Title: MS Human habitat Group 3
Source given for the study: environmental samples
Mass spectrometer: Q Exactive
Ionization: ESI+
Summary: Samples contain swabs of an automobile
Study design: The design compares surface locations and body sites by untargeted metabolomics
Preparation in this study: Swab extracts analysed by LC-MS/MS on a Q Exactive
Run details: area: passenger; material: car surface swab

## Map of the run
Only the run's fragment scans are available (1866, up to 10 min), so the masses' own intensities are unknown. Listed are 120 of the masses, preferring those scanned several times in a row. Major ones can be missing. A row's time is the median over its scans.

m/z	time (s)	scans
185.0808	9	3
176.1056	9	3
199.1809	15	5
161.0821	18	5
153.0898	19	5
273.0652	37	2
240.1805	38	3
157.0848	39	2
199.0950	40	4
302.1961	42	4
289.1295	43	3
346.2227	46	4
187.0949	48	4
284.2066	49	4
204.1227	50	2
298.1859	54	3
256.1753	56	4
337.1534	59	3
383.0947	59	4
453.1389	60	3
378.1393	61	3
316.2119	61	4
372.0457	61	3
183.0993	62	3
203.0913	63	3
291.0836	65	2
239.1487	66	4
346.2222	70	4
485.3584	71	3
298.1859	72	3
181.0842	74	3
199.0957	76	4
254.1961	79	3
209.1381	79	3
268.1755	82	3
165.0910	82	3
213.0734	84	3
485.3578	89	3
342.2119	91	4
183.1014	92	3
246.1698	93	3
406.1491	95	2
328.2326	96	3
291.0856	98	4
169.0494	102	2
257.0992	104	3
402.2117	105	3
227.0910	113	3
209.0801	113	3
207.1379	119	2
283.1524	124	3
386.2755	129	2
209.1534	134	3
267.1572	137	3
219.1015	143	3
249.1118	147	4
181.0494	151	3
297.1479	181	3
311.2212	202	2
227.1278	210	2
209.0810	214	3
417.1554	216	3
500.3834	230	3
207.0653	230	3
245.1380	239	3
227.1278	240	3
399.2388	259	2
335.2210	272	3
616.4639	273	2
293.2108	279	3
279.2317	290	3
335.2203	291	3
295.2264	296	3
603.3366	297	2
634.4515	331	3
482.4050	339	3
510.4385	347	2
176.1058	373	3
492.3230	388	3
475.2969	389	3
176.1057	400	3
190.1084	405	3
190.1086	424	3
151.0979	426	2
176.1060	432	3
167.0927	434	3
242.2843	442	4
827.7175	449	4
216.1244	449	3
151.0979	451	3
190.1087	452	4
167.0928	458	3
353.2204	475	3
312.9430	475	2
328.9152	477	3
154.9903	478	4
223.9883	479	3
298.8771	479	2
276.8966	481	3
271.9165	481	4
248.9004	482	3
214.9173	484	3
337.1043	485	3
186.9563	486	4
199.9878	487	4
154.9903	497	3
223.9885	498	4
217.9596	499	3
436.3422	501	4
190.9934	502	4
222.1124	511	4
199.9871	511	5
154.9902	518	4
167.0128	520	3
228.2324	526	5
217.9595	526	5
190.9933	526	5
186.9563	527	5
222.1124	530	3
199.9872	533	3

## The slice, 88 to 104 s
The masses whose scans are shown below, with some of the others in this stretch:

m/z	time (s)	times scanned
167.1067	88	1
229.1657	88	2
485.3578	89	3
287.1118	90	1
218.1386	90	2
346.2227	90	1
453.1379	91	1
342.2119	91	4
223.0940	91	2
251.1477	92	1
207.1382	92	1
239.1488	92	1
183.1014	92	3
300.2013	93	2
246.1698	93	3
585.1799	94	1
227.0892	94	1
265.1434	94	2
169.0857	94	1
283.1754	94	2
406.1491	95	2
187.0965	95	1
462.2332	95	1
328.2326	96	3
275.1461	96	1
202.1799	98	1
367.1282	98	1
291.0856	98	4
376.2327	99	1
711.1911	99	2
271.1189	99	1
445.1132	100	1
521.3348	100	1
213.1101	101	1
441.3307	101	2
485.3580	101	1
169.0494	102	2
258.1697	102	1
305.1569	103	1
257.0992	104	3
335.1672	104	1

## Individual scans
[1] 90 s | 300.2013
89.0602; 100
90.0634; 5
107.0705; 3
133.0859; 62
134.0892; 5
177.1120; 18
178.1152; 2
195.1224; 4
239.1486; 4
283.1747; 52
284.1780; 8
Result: C12H26O7, seen as [M+NH4]+; assigned to Hexaethylene glycol, OCCOCCOCCOCCOCCOCCO. (p = 0.94). Likely class: Organooxygen compounds.
Peak assignments:
- 283.1747 C12H27O7+ (loss of NH3)
- 89.0602 C4H9O2+ (*CCOCCO)
Possible structures for C12H26O7 [M+NH4]+ (probability):
- Hexaethylene glycol, OCCOCCOCCOCCOCCOCCO (0.94)
- none of these (0.06)

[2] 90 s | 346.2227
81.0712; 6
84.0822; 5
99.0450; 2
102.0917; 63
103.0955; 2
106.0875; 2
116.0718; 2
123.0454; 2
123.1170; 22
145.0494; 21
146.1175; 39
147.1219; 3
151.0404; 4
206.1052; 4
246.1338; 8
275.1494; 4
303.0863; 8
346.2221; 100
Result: Ion C17H32NO6+, likely [M+H]+ of C17H31NO6; structure open. (p = 0.93).
Peak assignments:
- 346.2221 precursor
- 275.1494 C13H23O6+ (loss of C4H9N)
- 246.1338 C11H20NO5+
- 146.1175 C7H16NO2+
- 145.0494 C6H9O4+
- 123.1170 C9H15+
- 102.0917 C5H12NO+
Possible structures for C17H31NO6 [M+H]+ (probability):
- CC1(C)CC(O)CC(C)(C)N1CCOCCOC(=O)CCC(=O)O (in silico) (0.15)
- none of these (0.85)

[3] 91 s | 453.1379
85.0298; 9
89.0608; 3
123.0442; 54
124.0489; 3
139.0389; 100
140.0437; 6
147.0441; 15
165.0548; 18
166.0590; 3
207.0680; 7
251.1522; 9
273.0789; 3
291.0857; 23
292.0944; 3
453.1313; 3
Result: [M+H]+ of C21H24O11; a weak lead is Catechin 7-O-glucopyranoside, OCC1OC(Oc2cc(O)c3c(c2)OC(c2ccc(O)c(O)c2)C(O)C3)C(O)C(O)C1O or something close to it. (p = 0.50). Likely class: Flavonoids.
Peak assignments:
- 291.0857 C15H15O6+
- 165.0548 C9H9O3+
- 147.0441 C9H7O2+
- 139.0389 C7H7O3+
- 123.0442 C7H7O2+

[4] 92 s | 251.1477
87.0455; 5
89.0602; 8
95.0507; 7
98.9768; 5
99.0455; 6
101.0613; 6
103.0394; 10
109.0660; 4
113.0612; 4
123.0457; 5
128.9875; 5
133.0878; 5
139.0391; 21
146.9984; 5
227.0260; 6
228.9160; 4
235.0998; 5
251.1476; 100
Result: By mass alone: 103.0394 C4H7O3+, 89.0602 C4H9O2+. Commonly read as 89.0602 (polyethylene glycol unit), though other structures fit.

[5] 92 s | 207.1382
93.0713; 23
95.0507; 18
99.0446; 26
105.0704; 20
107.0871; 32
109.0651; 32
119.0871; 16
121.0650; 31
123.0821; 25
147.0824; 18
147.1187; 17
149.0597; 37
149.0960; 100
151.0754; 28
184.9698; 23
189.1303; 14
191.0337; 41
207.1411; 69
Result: Losses from the precursor: C4H8 to 151.0754, C2H4O2 to 147.1187. By mass alone: 121.0650 C8H9O+, 109.0651 C7H9O+, 105.0704 C8H9+, 99.0446 C5H7O2+.

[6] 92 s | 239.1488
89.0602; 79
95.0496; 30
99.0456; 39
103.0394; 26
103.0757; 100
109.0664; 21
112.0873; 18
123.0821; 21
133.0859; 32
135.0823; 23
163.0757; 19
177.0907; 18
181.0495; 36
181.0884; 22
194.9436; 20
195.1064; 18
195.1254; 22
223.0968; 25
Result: Best ion formula, uncertain: C10H23O6+. A better scan would help confirm this. Much of the strong signal is not assigned to this ion.

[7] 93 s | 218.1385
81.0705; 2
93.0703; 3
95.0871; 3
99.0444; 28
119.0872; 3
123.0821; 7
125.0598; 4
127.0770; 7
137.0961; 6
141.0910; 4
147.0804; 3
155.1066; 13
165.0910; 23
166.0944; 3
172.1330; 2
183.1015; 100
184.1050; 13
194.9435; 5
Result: Ion C10H20NO4+, likely [M+NH4]+ of C10H16O4; structure open. (p = 0.99).
Peak assignments:
- 183.1015 C10H15O3+ (loss of H2O + NH3)
- 165.0910 C10H13O2+ (loss of 2 H2O + NH3)
- 155.1066 C9H15O2+ (loss of CH5NO2)
- 141.0910 C8H13O2+ (loss of C2H7NO2)
- 137.0961 C9H13O+
- 125.0598 C7H9O2+
- 99.0444 C5H7O2+
Possible structures for C10H16O4 [M+NH4]+ (probability):
- 6,9-dioxo-decanoic acid, CC(=O)CCC(=O)CCCCC(=O)O (0.18)
- none of these (0.82)

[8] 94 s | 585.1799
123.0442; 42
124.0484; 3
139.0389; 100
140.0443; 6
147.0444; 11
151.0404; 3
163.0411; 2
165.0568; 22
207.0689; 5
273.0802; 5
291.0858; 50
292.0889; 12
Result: Ion formula C26H33O15+; adduct and structure open. (p = 1.00). Likely class: Flavonoids.
Peak assignments:
- 291.0858 C15H15O6+
- 147.0444 C9H7O2+
- 139.0389 C7H7O3+
- 123.0442 C7H7O2+

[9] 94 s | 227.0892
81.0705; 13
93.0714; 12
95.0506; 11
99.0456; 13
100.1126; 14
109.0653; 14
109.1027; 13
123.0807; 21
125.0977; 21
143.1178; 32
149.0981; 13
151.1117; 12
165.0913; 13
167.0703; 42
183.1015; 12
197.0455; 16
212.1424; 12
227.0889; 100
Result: Ion formula C9H16NaO5+; adduct and structure open. Another ion of the same compound would help confirm this.

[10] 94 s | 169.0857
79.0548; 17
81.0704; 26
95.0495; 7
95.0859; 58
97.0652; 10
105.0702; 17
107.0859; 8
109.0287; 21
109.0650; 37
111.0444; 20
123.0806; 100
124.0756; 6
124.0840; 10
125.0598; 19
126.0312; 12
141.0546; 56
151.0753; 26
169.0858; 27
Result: Ion formula C9H13O3+; adduct and structure open. (p = 1.00).
Peak assignments:
- 169.0858 precursor
- 151.0753 C9H11O2+ (loss of H2O)
- 141.0546 C7H9O3+ (loss of C2H4)
- 126.0312 C6H6O3+•
- 125.0598 C7H9O2+ (loss of C2H4O)
- 123.0806 C8H11O+ (loss of CH2O2)
- 111.0444 C6H7O2+ (loss of C3H6O)
- 109.0650 C7H9O+ (loss of C2H4O2)
- 109.0287 C6H5O2+ (loss of C3H8O)
- 107.0859 C8H11+ (loss of CH2O3)
- 105.0702 C8H9+ (loss of CH2O2 + H2O)
- 97.0652 C6H9O+ (loss of C3H4O2)
- 95.0859 C7H11+ (loss of C2H2O3)
- 95.0495 C6H7O+ (loss of C3H6O2)
- 81.0704 C6H9+ (loss of C3H4O3)
- 79.0548 C6H7+ (loss of C3H6O3)

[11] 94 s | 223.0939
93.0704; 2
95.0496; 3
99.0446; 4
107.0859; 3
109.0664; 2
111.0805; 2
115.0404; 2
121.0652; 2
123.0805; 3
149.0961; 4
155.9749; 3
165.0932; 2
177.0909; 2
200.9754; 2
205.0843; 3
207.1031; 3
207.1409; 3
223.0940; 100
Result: Appears at about the same time as scan 7, and together they fit one molecule, C10H16O4, as [M+NH4]+ there and [M+Na]+ here. The ion is then C10H16NaO4+.

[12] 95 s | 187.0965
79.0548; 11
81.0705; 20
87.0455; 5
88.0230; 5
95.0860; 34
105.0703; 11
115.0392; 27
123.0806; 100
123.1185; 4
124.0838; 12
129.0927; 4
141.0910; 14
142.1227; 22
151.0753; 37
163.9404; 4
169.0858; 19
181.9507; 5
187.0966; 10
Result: Ion C9H15O4+, likely [M+H]+ of C9H14O4; structure open. (p = 0.94).
Peak assignments:
- 187.0966 precursor
- 169.0858 C9H13O3+ (loss of H2O)
- 151.0753 C9H11O2+ (loss of 2 H2O)
- 141.0910 C8H13O2+ (loss of CH2O2)
- 123.0806 C8H11O+ (loss of CH2O2 + H2O)
- 115.0392 C5H7O3+ (loss of C4H8O)
- 105.0703 C8H9+
- 95.0860 C7H11+ (loss of C2H4O4)
- 81.0705 C6H9+
- 79.0548 C6H7+

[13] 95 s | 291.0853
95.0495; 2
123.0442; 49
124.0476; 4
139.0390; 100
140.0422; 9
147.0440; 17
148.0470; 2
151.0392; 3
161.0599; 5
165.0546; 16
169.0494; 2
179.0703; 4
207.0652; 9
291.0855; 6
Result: [M+H]+ of epicatechin (C15H14O6); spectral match. Oc1cc(O)c2c(c1)OC(c1ccc(O)c(O)c1)C(O)C2 Could also be 3`,4,4`,5,7-Pentahydroxyflavan (Oc1cc(O)c2c(c1)OC(c1ccc(O)c(O)c1)CC2O). Compound class: Phenylpropanoids and polyketides / Flavonoids.
Peak assignments:
- 291.0855 precursor
- 207.0652 C11H11O4+ (loss of C4H4O2)
- 179.0703 C10H11O3+
- 169.0494 C8H9O4+
- 165.0546 C9H9O3+
- 161.0599 C10H9O2+
- 151.0392 C8H7O3+
- 147.0440 C9H7O2+
- 139.0390 C7H7O3+
- 123.0442 C7H7O2+
- 95.0495 C6H7O+

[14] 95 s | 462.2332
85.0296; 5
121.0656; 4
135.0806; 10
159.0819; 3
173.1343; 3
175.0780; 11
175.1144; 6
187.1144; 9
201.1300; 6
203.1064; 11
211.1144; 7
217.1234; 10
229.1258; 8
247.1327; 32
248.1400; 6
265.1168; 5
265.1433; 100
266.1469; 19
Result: Ion C21H36NO10+, likely [M+NH4]+ of C21H32O10; structure open. (p = 0.99). Likely class: Prenol lipids.
Peak assignments:
- 265.1433 C15H21O4+
- 247.1327 C15H19O3+
- 217.1234 C14H17O2+
- 203.1064 C13H15O2+
- 135.0806 C9H11O+
Possible structures for C21H32O10 [M+NH4]+ (probability):
- dihydrophaseic acid 4-O-glucoside, CC(C=CC1(O)C2(C)COC1(C)CC(OC1OC(CO)C(O)C(O)C1O)C2)=CC(=O)O (0.28)
- CC1C2(OC3OC(CO)C(O)C(O)C3O)CC34CC(=O)OC3(CC(O)C4C)C1(C)CO2 (0.05)
- none of these (0.67)

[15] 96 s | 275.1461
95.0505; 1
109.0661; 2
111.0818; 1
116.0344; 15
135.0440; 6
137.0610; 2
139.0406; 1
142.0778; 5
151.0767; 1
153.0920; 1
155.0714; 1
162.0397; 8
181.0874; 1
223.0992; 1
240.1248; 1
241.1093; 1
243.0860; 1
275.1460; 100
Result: Ion formula C11H24NaO6+; adduct and structure open. Another ion of the same compound would help confirm this.

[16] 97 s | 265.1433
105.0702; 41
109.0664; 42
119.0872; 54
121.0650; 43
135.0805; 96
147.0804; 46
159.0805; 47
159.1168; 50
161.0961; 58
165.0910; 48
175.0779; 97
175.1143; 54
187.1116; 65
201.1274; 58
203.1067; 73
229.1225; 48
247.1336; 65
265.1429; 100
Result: Ion C15H21O4+, likely [M+H]+ of C15H20O4; structure open. (p = 0.83).
Peak assignments:
- 265.1429 precursor
- 247.1336 C15H19O3+ (loss of H2O)
- 229.1225 C15H17O2+ (loss of 2 H2O)
- 203.1067 C13H15O2+ (loss of C2H6O2)
- 201.1274 C14H17O+ (loss of CH2O2 + H2O)
- 187.1116 C13H15O+ (loss of C2H6O3)
- 165.0910 C10H13O2+
- 161.0961 C11H13O+
- 159.1168 C12H15+
- 159.0805 C11H11O+
- 147.0804 C10H11O+
- 135.0805 C9H11O+
- 121.0650 C8H9O+
- 105.0702 C8H9+

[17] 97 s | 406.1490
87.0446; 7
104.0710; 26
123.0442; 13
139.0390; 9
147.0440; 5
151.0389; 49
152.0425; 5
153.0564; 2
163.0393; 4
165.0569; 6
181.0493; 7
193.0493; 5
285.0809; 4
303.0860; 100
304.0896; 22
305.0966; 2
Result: Ion C20H24NO8+, likely [M+H]+ of C20H23NO8; structure open. (p = 0.95). Likely class: Flavonoids.
Peak assignments:
- 303.0860 C16H15O6+
- 193.0493 C10H9O4+
- 181.0493 C9H9O4+
- 151.0389 C8H7O3+
- 147.0440 C9H7O2+
- 139.0390 C7H7O3+
- 123.0442 C7H7O2+
- 104.0710 C4H10NO2+
- 87.0446 C4H7O2+
Possible structures for C20H23NO8 [M+H]+ (probability):
- O=C(O)CCCNCc1c(O)cc(O)c2c1OC(c1ccc(O)c(O)c1)C(O)C2 (in silico) (0.20)
- none of these (0.80)

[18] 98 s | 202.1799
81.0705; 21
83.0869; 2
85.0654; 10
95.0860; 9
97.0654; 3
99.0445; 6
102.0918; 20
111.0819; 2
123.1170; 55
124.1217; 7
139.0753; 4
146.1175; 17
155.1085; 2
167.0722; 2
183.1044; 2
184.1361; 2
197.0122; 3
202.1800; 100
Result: Ion formula C11H24NO2+; adduct and structure open. (p = 1.00).
Peak assignments:
- 202.1800 precursor
- 123.1170 C9H15+
- 99.0445 C5H7O2+
- 97.0654 C6H9O+
- 95.0860 C7H11+
- 85.0654 C5H9O+
- 81.0705 C6H9+

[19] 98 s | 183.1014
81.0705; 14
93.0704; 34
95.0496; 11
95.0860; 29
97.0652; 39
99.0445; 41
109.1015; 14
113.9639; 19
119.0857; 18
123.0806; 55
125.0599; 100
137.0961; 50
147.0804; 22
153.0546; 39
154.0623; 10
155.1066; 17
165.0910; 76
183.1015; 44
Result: Elutes with scan 7, and the two masses fit one molecule, C10H16O4, as [M+NH4]+ there and [M+H-H2O]+ here. The ion is then C10H15O3+.
Peak assignments:
- 183.1015 precursor
- 165.0910 C10H13O2+ (loss of H2O)
- 155.1066 C9H15O2+ (loss of CO)
- 154.0623 C8H10O3+•
- 153.0546 C8H9O3+ (loss of C2H6)
- 147.0804 C10H11O+ (loss of 2 H2O)
- 137.0961 C9H13O+ (loss of CH2O2)
- 125.0599 C7H9O2+ (loss of C3H6O)
- 123.0806 C8H11O+ (loss of C2H4O2)
- 119.0857 C9H11+ (loss of CH2O2 + H2O)
- 109.1015 C8H13+ (loss of C2H2O3)
- 99.0445 C5H7O2+ (loss of C5H8O)
- 97.0652 C6H9O+ (loss of C4H6O2)
- 95.0860 C7H11+ (loss of C3H4O3)
- 95.0496 C6H7O+ (loss of C4H8O2)
- 93.0704 C7H9+ (loss of C3H6O3)
- 81.0705 C6H9+

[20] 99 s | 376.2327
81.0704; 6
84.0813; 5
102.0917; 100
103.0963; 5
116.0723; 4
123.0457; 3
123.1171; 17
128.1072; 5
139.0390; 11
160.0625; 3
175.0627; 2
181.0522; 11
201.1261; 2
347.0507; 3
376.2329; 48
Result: Ranked ion formulas (unconfirmed): C18H34NO7+, score 0.70. Assuming C18H34NO7+: assigned ions: 139.0390 C7H7O3+, 123.1171 C9H15+, 81.0704 C6H9+.

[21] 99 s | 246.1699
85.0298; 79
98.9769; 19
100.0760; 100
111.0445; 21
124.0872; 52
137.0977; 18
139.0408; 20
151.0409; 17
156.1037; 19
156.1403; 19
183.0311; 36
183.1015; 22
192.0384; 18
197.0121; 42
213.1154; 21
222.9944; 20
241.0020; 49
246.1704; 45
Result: Ion formula C12H24NO4+; adduct and structure open. Much of the strong signal is not assigned to this ion.

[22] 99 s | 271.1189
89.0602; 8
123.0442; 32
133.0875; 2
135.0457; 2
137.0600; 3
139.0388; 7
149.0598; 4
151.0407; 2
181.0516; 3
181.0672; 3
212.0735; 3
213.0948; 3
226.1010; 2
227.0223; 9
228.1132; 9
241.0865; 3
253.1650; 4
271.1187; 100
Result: Losses from the precursor: HNCO to 228.1132. By mass alone: 123.0442 C7H7O2+, 89.0602 C4H9O2+. Commonly read as 89.0602 (polyethylene glycol unit), though other structures fit.

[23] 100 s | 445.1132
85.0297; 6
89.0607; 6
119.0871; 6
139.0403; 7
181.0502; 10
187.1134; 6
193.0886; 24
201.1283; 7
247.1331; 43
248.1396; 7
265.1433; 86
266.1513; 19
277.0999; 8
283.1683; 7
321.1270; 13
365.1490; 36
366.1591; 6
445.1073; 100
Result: Losses from the precursor: HPO3 to 365.1490.

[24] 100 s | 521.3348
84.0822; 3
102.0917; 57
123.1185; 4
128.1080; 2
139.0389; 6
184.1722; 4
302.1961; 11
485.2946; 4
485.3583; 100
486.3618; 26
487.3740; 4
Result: Losses from the precursor: HCl to 485.3583. By mass alone: 102.0917 C5H12NO+.

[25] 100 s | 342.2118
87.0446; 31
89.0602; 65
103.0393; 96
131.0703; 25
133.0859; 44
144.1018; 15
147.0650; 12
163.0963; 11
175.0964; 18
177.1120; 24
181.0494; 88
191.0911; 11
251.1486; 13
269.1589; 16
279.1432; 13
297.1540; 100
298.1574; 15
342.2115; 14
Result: Best ion formula, uncertain: C14H32NO8+. (p = 0.67).
Peak assignments:
- 342.2115 precursor
- 297.1540 C12H25O8+ (loss of C2H7N)
- 279.1432 C12H23O7+
- 269.1589 C11H25O7+ (loss of C3H7NO)
- 251.1486 C11H23O6+ (loss of C3H9NO2)
- 181.0494 C9H9O4+
- 177.1120 C8H17O4+
- 175.0964 C8H15O4+
- 163.0963 C7H15O4+
- 147.0650 C6H11O4+
- 131.0703 C6H11O3+
- 103.0393 C4H7O3+
- 89.0602 C4H9O2+
- 87.0446 C4H7O2+

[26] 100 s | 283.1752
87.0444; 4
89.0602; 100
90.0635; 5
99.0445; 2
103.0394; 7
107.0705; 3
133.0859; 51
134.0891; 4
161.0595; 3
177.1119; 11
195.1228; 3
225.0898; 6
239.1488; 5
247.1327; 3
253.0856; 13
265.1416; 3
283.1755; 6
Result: Comes out with scan 1, and together they fit one molecule, C12H26O7, as [M+NH4]+ there and [M+H]+ here. Formula C12H26O7, ion [M+H]+. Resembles Hexaethylene glycol (C(COCCOCCO)OCCOCCOCCO) but not peak for peak; possibly an isomer. Compound class: Organic oxygen compounds / Organooxygen compounds.
Peak assignments:
- 283.1755 precursor
- 239.1488 C10H23O6+ (loss of C2H4O)
- 195.1228 C8H19O5+ (loss of C4H8O2)
- 177.1119 C8H17O4+
- 89.0602 C4H9O2+
- 87.0444 C4H7O2+

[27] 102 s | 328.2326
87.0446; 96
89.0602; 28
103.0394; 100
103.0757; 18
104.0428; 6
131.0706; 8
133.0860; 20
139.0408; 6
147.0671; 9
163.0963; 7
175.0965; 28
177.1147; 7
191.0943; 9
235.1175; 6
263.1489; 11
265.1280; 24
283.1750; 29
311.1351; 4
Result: Ion C14H34NO7+, likely [M+NH4]+ of C14H30O7; structure open. A better scan would help confirm this. (p = 0.72).
Peak assignments:
- 283.1750 C12H27O7+ (loss of C2H7N)
- 175.0965 C8H15O4+
- 163.0963 C7H15O4+
- 131.0706 C6H11O3+
- 103.0757 C5H11O2+
- 103.0394 C4H7O3+
- 89.0602 C4H9O2+
- 87.0446 C4H7O2+
Possible structures for C14H30O7 [M+NH4]+ (probability):
- CCOCCOCCOCCOCCOCCOCCO (0.25)
- none of these (0.75)

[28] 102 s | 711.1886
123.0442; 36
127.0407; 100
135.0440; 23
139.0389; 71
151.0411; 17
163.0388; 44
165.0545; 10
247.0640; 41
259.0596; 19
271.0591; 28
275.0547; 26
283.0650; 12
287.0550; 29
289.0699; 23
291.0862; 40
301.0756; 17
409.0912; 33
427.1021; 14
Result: Ion C35H35O16+, likely [M+H]+ of C35H34O16; structure open. (p = 0.98). Likely class: Flavonoids.
Peak assignments:
- 427.1021 C22H19O9+
- 409.0912 C22H17O8+
- 291.0862 C15H15O6+
- 289.0699 C15H13O6+
- 287.0550 C15H11O6+
- 275.0547 C14H11O6+
- 259.0596 C14H11O5+
- 165.0545 C9H9O3+
- 163.0388 C9H7O3+
- 139.0389 C7H7O3+
- 135.0440 C8H7O2+
- 123.0442 C7H7O2+
Possible structures for C35H34O16 [M+H]+ (probability):
- Oc1cc(O)c2c(c1)OC(c1ccc(O)c(O)c1)C(OC1OCC(O)C(O)C1O)C2c1c(O)cc(O)c2c1OC(c1ccc(O)c(O)c1)C(O)C2 (in silico) (0.16)
- Oc1cc(O)c2c(c1)OC(c1ccc(O)c(O)c1)C(O)C2c1c(OC2OCC(O)C(O)C2O)cc(O)c2c1OC(c1ccc(O)c(O)c1)C(O)C2 (0.06)
- none of these (0.78)

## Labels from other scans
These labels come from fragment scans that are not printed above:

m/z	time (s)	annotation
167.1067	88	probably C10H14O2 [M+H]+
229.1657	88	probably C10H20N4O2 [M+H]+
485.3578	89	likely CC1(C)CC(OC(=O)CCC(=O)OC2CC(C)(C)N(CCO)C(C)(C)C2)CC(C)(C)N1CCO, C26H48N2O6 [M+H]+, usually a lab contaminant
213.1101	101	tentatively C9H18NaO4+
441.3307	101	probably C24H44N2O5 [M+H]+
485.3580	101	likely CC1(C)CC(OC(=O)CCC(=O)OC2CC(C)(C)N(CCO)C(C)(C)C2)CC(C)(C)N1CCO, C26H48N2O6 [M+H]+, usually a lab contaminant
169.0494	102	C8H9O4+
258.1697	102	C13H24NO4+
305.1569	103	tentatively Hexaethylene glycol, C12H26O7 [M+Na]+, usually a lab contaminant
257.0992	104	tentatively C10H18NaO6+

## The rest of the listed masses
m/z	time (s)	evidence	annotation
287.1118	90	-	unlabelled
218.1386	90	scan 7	probably C10H16O4 [M+NH4]+
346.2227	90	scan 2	probably C17H31NO6 [M+H]+
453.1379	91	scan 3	tentatively Catechin 7-O-glucopyranoside or an isomer, C21H24O11 [M+H]+
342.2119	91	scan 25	tentatively C14H32NO8+
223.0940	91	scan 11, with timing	probably [M+Na]+ of the molecule that gives 218.1386 (C10H16O4)
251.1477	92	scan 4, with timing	probably [M+Na]+ of the molecule that gives 229.1657 (C10H20N4O2)
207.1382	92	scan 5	unlabelled
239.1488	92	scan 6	tentatively C10H23O6+ (the spectrum may be mixed), in a PEG-type series, so probably a contaminant
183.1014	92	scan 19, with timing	probably [M+H-H2O]+ of the molecule that gives 218.1386 (C10H16O4)
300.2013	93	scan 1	Hexaethylene glycol, C12H26O7 [M+NH4]+, usually a lab contaminant
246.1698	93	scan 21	probably C12H24NO4+ (the spectrum may be mixed)
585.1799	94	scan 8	C26H33O15+
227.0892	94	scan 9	probably C9H16NaO5+
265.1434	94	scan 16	probably C15H20O4 [M+H]+
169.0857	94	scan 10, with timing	probably [M+H-H2O]+ of the molecule that gives 187.0965 (C9H14O4)
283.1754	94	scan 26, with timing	probably [M+H]+ of the molecule that gives 300.2013 (Hexaethylene glycol), usually a lab contaminant
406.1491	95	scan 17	probably C20H23NO8 [M+H]+
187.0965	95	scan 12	probably C9H14O4 [M+H]+
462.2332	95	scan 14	probably C21H32O10 [M+NH4]+
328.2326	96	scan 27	probably C14H30O7 [M+NH4]+, in a PEG-type series, so probably a contaminant
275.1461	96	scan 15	probably C11H24NaO6+
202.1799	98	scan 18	C11H24NO2+
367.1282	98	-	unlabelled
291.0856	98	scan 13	putatively epicatechin or an isomer, C15H14O6 [M+H]+
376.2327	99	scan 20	unlabelled
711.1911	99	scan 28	probably C35H34O16 [M+H]+
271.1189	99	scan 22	unlabelled
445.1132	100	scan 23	unlabelled
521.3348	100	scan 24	unlabelled
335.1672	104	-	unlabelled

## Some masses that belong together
- At 88 s, 2 masses probably come from one molecule, C10H20N4O2: 229.1657 [M+H]+ and 251.1477 [M+Na]+.
- At 90 s, 3 masses probably come from one molecule, C10H16O4: 218.1386 [M+NH4]+, 223.0940 [M+Na]+ and 183.1014 [M+H-H2O]+.
- At 93 s, 2 masses probably come from one molecule, Hexaethylene glycol (C12H26O7), usually a lab contaminant: 300.2013 [M+NH4]+ and 283.1754 [M+H]+.
- At 95 s, 2 masses probably come from one molecule, C9H14O4: 187.0965 [M+H]+ and 169.0857 [M+H-H2O]+.